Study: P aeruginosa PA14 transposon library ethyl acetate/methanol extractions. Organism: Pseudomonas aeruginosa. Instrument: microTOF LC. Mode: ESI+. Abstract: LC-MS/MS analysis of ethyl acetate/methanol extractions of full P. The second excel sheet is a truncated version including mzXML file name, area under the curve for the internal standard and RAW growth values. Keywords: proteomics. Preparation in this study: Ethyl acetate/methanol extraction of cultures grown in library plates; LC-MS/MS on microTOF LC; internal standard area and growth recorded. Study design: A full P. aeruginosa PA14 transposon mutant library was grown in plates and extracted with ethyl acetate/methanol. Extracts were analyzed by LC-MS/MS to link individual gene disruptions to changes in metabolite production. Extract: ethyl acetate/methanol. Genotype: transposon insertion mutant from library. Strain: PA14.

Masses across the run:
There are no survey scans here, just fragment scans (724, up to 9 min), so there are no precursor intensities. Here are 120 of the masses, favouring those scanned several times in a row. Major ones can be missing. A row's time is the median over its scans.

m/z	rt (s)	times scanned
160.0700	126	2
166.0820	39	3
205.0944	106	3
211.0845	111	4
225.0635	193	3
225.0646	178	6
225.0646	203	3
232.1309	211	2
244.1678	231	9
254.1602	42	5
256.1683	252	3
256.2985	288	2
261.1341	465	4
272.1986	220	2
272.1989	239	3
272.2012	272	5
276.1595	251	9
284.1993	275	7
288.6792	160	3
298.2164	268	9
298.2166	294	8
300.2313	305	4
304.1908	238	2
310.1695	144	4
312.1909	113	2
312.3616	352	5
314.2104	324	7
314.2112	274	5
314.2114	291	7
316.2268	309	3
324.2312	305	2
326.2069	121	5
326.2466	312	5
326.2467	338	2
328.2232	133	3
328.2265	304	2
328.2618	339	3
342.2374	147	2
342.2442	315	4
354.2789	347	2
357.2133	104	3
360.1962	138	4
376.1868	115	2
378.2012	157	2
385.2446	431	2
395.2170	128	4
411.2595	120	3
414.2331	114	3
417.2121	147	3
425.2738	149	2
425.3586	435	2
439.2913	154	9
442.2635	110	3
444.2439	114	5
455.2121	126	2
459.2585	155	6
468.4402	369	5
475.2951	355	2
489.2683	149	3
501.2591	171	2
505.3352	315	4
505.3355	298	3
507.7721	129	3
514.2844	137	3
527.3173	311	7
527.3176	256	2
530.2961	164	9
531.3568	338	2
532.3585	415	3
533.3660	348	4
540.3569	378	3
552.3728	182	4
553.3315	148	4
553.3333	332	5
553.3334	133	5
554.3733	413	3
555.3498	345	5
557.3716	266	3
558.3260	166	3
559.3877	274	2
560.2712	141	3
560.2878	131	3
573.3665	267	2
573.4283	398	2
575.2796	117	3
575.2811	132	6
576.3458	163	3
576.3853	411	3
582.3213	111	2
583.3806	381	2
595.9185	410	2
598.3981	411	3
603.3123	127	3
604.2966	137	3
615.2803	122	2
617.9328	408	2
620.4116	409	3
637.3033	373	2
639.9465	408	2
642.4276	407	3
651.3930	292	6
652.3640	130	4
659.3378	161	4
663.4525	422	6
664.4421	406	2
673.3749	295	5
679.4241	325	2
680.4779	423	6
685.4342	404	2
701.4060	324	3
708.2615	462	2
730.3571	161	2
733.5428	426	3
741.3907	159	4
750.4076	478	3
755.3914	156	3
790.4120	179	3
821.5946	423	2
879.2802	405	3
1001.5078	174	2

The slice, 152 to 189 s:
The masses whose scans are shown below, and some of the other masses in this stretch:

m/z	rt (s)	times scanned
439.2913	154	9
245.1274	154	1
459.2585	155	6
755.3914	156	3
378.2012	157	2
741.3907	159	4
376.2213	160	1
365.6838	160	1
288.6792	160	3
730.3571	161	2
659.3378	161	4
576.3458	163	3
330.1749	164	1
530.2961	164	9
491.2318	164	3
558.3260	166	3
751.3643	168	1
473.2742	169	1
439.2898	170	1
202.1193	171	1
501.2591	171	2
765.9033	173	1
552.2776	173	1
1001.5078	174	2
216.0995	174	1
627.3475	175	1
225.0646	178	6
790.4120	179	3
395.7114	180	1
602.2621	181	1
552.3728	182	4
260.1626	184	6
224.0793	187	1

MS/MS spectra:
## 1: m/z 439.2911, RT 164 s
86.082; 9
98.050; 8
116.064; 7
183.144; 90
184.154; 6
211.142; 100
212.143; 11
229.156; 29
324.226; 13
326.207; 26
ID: C22H39N4O5+; most likely C22H38N4O5 as [M+H]+. No structure assigned. A better scan would help confirm this. (p = 0.76).
Peak assignments: m/z 326.207 C16H28N3O4+; m/z 324.226 C17H30N3O3+; m/z 229.156 C11H21N2O3+

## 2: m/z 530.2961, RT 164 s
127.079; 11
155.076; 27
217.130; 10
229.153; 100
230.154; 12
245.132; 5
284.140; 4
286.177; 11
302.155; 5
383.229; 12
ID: Best ion formula, uncertain: C27H40N5O6+. A better scan would help confirm this. (p = 0.59).
Possible structures for C27H39N5O6 [M+H]+ (probability): 0.13 CCC(C)C(NC(=O)C1CCCN1C(=O)C(Cc1ccccc1)NC(=O)C1CCCN1C(=O)CN)C(=O)O; 0.05 CC(C)CC(NC(=O)C1CCCN1C(=O)C(Cc1ccccc1)NC(=O)C1CCCN1C(=O)CN)C(=O)O; 0.82 not listed
Peak assignments: m/z 284.140 C16H18N3O2+; m/z 245.132 C19H17+; m/z 229.153 C11H21N2O3+; m/z 217.130 C8H17N4O3+

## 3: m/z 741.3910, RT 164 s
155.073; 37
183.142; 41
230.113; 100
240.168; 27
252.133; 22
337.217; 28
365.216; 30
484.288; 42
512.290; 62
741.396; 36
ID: C36H53N8O9+; most likely C36H52N8O9 as [M+H]+. No structure assigned. A better scan would help confirm this. (p = 0.81).
Possible structures for C36H52N8O9 [M+H]+ (probability): 0.44 CCC(C)C(NC(=O)C1CCCN1C(=O)CNC(=O)C1CCCN1C(=O)C(N)Cc1ccccc1)C(=O)N1CCCC1C(=O)NC(CC(N)=O)C(=O)O; 0.56 not listed

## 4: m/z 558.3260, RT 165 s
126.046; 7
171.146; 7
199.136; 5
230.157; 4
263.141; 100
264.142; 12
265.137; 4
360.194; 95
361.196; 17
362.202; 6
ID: Tentatively CC(C)C(N)C(=O)NC(C(=O)N1CCCC1C(=O)N1CCCC1C(=O)NC(Cc1ccccc1)C(=O)O)C(C)C or a related isomer (C29H43N5O6, [M+H]+). (p = 0.64). Likely class: Polypeptides.
Peak assignments: m/z 360.194 C19H26N3O4+

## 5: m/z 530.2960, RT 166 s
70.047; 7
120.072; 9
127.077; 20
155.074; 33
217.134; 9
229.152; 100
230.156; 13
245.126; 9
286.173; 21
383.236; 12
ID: Tentatively CCC(C)C(NC(=O)C1CCCN1C(=O)C(Cc1ccccc1)NC(=O)C1CCCN1C(=O)CN)C(=O)O or a related isomer (C27H39N5O6, [M+H]+). (p = 0.52). Likely class: Polypeptides.
Possible structures for C27H39N5O6 [M+H]+ (probability): 0.23 CCC(C)C(NC(=O)C1CCCN1C(=O)C(Cc1ccccc1)NC(=O)C1CCCN1C(=O)CN)C(=O)O; 0.17 CC(C)CC(NC(=O)C1CCCN1C(=O)C(Cc1ccccc1)NC(=O)C1CCCN1C(=O)CN)C(=O)O; 0.03 CCC(C)C(NC(=O)C1CCCN1C(=O)C(Cc1ccccc1)NC(=O)CNC(=O)C1CCCN1)C(=O)O (in silico); 0.57 not listed
Peak assignments: m/z 286.173 C8H24N5O6+; m/z 229.152 C11H21N2O3+; m/z 217.134 C13H17N2O+; m/z 127.077 C7H11O2+

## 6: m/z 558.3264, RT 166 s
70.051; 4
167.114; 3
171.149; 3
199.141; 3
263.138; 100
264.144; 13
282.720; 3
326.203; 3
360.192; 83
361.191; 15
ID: Likely CC(C)C(N)C(=O)NC(C(=O)N1CCCC1C(=O)N1CCCC1C(=O)NC(Cc1ccccc1)C(=O)O)C(C)C or a close isomer (C29H43N5O6, [M+H]+). (p = 0.75). Likely class: Polypeptides.
Peak assignments: m/z 360.192 C19H26N3O4+

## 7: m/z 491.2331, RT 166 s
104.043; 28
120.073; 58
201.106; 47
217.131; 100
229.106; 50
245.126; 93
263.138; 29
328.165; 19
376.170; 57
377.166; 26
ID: Best ion formula, uncertain: C24H35N4O5S+. (p = 0.57).
Peak assignments: m/z 263.138 C14H19N2O3+; m/z 201.106 C9H17N2OS+

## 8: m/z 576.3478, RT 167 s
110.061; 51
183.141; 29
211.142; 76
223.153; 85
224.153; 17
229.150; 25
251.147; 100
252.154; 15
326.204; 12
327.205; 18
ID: C28H46N7O6+; most likely C28H45N7O6 as [M+H]+. No structure assigned. (p = 0.88). Likely class: Polypeptides. A better scan would help confirm this.
Peak assignments: m/z 224.153 C10H18N5O+; m/z 110.061 C6H8NO+

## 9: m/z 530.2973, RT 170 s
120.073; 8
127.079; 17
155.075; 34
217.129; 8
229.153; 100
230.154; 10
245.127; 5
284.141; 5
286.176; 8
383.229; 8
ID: Tentatively CCC(C)C(NC(=O)C1CCCN1C(=O)C(Cc1ccccc1)NC(=O)C1CCCN1C(=O)CN)C(=O)O or a related isomer (C27H39N5O6, [M+H]+). (p = 0.52).
Possible structures for C27H39N5O6 [M+H]+ (probability): 0.23 CCC(C)C(NC(=O)C1CCCN1C(=O)C(Cc1ccccc1)NC(=O)C1CCCN1C(=O)CN)C(=O)O; 0.17 CC(C)CC(NC(=O)C1CCCN1C(=O)C(Cc1ccccc1)NC(=O)C1CCCN1C(=O)CN)C(=O)O; 0.03 CCC(C)C(NC(=O)C1CCCN1C(=O)C(Cc1ccccc1)NC(=O)CNC(=O)C1CCCN1)C(=O)O (in silico); 0.57 not listed
Peak assignments: m/z 286.176 C13H24N3O4+; m/z 229.153 C11H21N2O3+; m/z 217.129 C8H17N4O3+

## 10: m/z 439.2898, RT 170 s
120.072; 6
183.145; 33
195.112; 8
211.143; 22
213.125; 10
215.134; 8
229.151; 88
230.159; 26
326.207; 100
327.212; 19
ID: C22H39N4O5+; most likely C22H38N4O5 as [M+H]+. No structure assigned. Some main peaks are unassigned, so the spectrum may be mixed.

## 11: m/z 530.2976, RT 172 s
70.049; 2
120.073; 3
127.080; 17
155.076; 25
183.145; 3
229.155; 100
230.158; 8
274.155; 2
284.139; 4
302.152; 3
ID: Tentatively CCC(C)C(NC(=O)C1CCCN1C(=O)C(Cc1ccccc1)NC(=O)C1CCCN1C(=O)CN)C(=O)O or a related isomer (C27H39N5O6, [M+H]+). (p = 0.52). Likely class: Polypeptides.
Possible structures for C27H39N5O6 [M+H]+ (probability): 0.23 CCC(C)C(NC(=O)C1CCCN1C(=O)C(Cc1ccccc1)NC(=O)C1CCCN1C(=O)CN)C(=O)O; 0.17 CC(C)CC(NC(=O)C1CCCN1C(=O)C(Cc1ccccc1)NC(=O)C1CCCN1C(=O)CN)C(=O)O; 0.03 CCC(C)C(NC(=O)C1CCCN1C(=O)C(Cc1ccccc1)NC(=O)CNC(=O)C1CCCN1)C(=O)O (in silico); 0.57 not listed
Peak assignments: m/z 284.139 C16H18N3O2+; m/z 229.155 C11H21N2O3+

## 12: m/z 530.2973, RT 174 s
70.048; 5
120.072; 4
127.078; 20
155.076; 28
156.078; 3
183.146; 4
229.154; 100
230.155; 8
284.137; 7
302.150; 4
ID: Tentatively CCC(C)C(NC(=O)C1CCCN1C(=O)C(Cc1ccccc1)NC(=O)C1CCCN1C(=O)CN)C(=O)O or a related isomer (C27H39N5O6, [M+H]+). (p = 0.52). Likely class: Polypeptides.
Possible structures for C27H39N5O6 [M+H]+ (probability): 0.23 CCC(C)C(NC(=O)C1CCCN1C(=O)C(Cc1ccccc1)NC(=O)C1CCCN1C(=O)CN)C(=O)O; 0.17 CC(C)CC(NC(=O)C1CCCN1C(=O)C(Cc1ccccc1)NC(=O)C1CCCN1C(=O)CN)C(=O)O; 0.03 CCC(C)C(NC(=O)C1CCCN1C(=O)C(Cc1ccccc1)NC(=O)CNC(=O)C1CCCN1)C(=O)O (in silico); 0.57 not listed
Peak assignments: m/z 229.154 C11H21N2O3+

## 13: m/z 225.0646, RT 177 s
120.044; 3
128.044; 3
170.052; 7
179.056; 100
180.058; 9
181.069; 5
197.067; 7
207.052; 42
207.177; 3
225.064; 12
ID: Best ion formula, uncertain: C13H9N2O2+. A better scan would help confirm this.

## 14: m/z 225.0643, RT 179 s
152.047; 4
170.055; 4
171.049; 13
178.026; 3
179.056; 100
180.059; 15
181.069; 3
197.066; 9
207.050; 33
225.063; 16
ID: Best ion formula, uncertain: C13H9N2O2+. A better scan would help confirm this.

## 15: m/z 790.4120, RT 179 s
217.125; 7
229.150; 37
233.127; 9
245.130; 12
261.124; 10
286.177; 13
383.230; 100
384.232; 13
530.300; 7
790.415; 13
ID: Tentatively CCC(C)C(NC(=O)C1CCCN1C(=O)CNC(=O)C1CCCN1C(=O)C(Cc1ccccc1)NC(=O)C1CCCN1C(=O)C(N)Cc1ccc(O)cc1)C(=O)O or a related isomer (C41H55N7O9, [M+H]+). (p = 0.69)

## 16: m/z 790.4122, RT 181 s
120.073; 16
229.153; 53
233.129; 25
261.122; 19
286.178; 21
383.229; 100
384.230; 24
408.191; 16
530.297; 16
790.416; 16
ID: Best ion formula, uncertain: C41H56N7O9+. A better scan would help confirm this. (p = 0.66).
Possible structures for C41H55N7O9 [M+H]+ (probability): 0.42 CCC(C)C(NC(=O)C1CCCN1C(=O)CNC(=O)C1CCCN1C(=O)C(Cc1ccccc1)NC(=O)C1CCCN1C(=O)C(N)Cc1ccc(O)cc1)C(=O)O; 0.58 not listed
Peak assignments: m/z 790.416 C41H56N7O9+ (precursor); m/z 261.122 C14H17N2O3+; m/z 233.129 C13H17N2O2+; m/z 229.153 C11H21N2O3+

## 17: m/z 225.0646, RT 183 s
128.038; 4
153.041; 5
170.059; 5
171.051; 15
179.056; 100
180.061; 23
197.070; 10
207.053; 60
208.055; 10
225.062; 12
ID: Composition C13H9N2O2+; not identified further. A better scan would help confirm this.

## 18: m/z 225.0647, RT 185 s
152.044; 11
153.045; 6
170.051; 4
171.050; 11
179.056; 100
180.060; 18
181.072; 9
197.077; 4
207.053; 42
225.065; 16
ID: C13H8N2O2, seen as [M+H]+; assigned to phenazine-1-carboxylic acid, O=C(O)c1cccc2nc3ccccc3nc12.

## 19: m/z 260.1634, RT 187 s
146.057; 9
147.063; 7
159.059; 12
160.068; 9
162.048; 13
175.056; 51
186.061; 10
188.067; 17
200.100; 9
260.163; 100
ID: Best ion formula, uncertain: C16H22NO2+.

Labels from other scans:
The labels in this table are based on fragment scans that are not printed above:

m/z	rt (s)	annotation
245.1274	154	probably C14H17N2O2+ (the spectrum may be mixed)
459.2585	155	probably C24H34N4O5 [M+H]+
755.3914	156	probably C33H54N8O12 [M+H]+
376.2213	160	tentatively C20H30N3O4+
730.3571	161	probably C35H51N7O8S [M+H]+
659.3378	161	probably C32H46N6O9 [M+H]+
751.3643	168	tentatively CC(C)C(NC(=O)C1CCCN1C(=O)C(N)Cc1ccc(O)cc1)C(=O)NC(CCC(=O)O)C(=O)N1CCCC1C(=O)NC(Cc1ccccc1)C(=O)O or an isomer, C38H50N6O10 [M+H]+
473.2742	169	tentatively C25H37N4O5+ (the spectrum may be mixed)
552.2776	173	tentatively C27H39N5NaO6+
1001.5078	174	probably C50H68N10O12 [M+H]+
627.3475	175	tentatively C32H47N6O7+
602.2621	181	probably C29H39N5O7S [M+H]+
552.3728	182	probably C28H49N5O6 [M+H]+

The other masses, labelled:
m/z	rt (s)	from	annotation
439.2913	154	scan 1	probably C22H38N4O5 [M+H]+
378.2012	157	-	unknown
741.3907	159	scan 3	probably C36H52N8O9 [M+H]+
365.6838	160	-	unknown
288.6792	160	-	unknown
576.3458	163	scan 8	probably C28H45N7O6 [M+H]+
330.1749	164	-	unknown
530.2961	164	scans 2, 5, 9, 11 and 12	tentatively CCC(C)C(NC(=O)C1CCCN1C(=O)C(Cc1ccccc1)NC(=O)C1CCCN1C(=O)CN)C(=O)O or an isomer, C27H39N5O6 [M+H]+
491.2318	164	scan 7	tentatively C24H35N4O5S+
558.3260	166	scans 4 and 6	likely CC(C)C(N)C(=O)NC(C(=O)N1CCCC1C(=O)N1CCCC1C(=O)NC(Cc1ccccc1)C(=O)O)C(C)C or an isomer, C29H43N5O6 [M+H]+
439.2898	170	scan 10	probably C22H38N4O5 [M+H]+ (the spectrum may be mixed)
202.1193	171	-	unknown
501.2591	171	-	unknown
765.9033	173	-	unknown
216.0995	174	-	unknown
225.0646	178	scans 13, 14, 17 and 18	likely phenazine-1-carboxylic acid, C13H8N2O2 [M+H]+
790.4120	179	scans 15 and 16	tentatively CCC(C)C(NC(=O)C1CCCN1C(=O)CNC(=O)C1CCCN1C(=O)C(Cc1ccccc1)NC(=O)C1CCCN1C(=O)C(N)Cc1ccc(O)cc1)C(=O)O or an isomer, C41H55N7O9 [M+H]+
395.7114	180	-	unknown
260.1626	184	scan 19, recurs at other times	tentatively C16H22NO2+ (perhaps background, or a peak's tail)
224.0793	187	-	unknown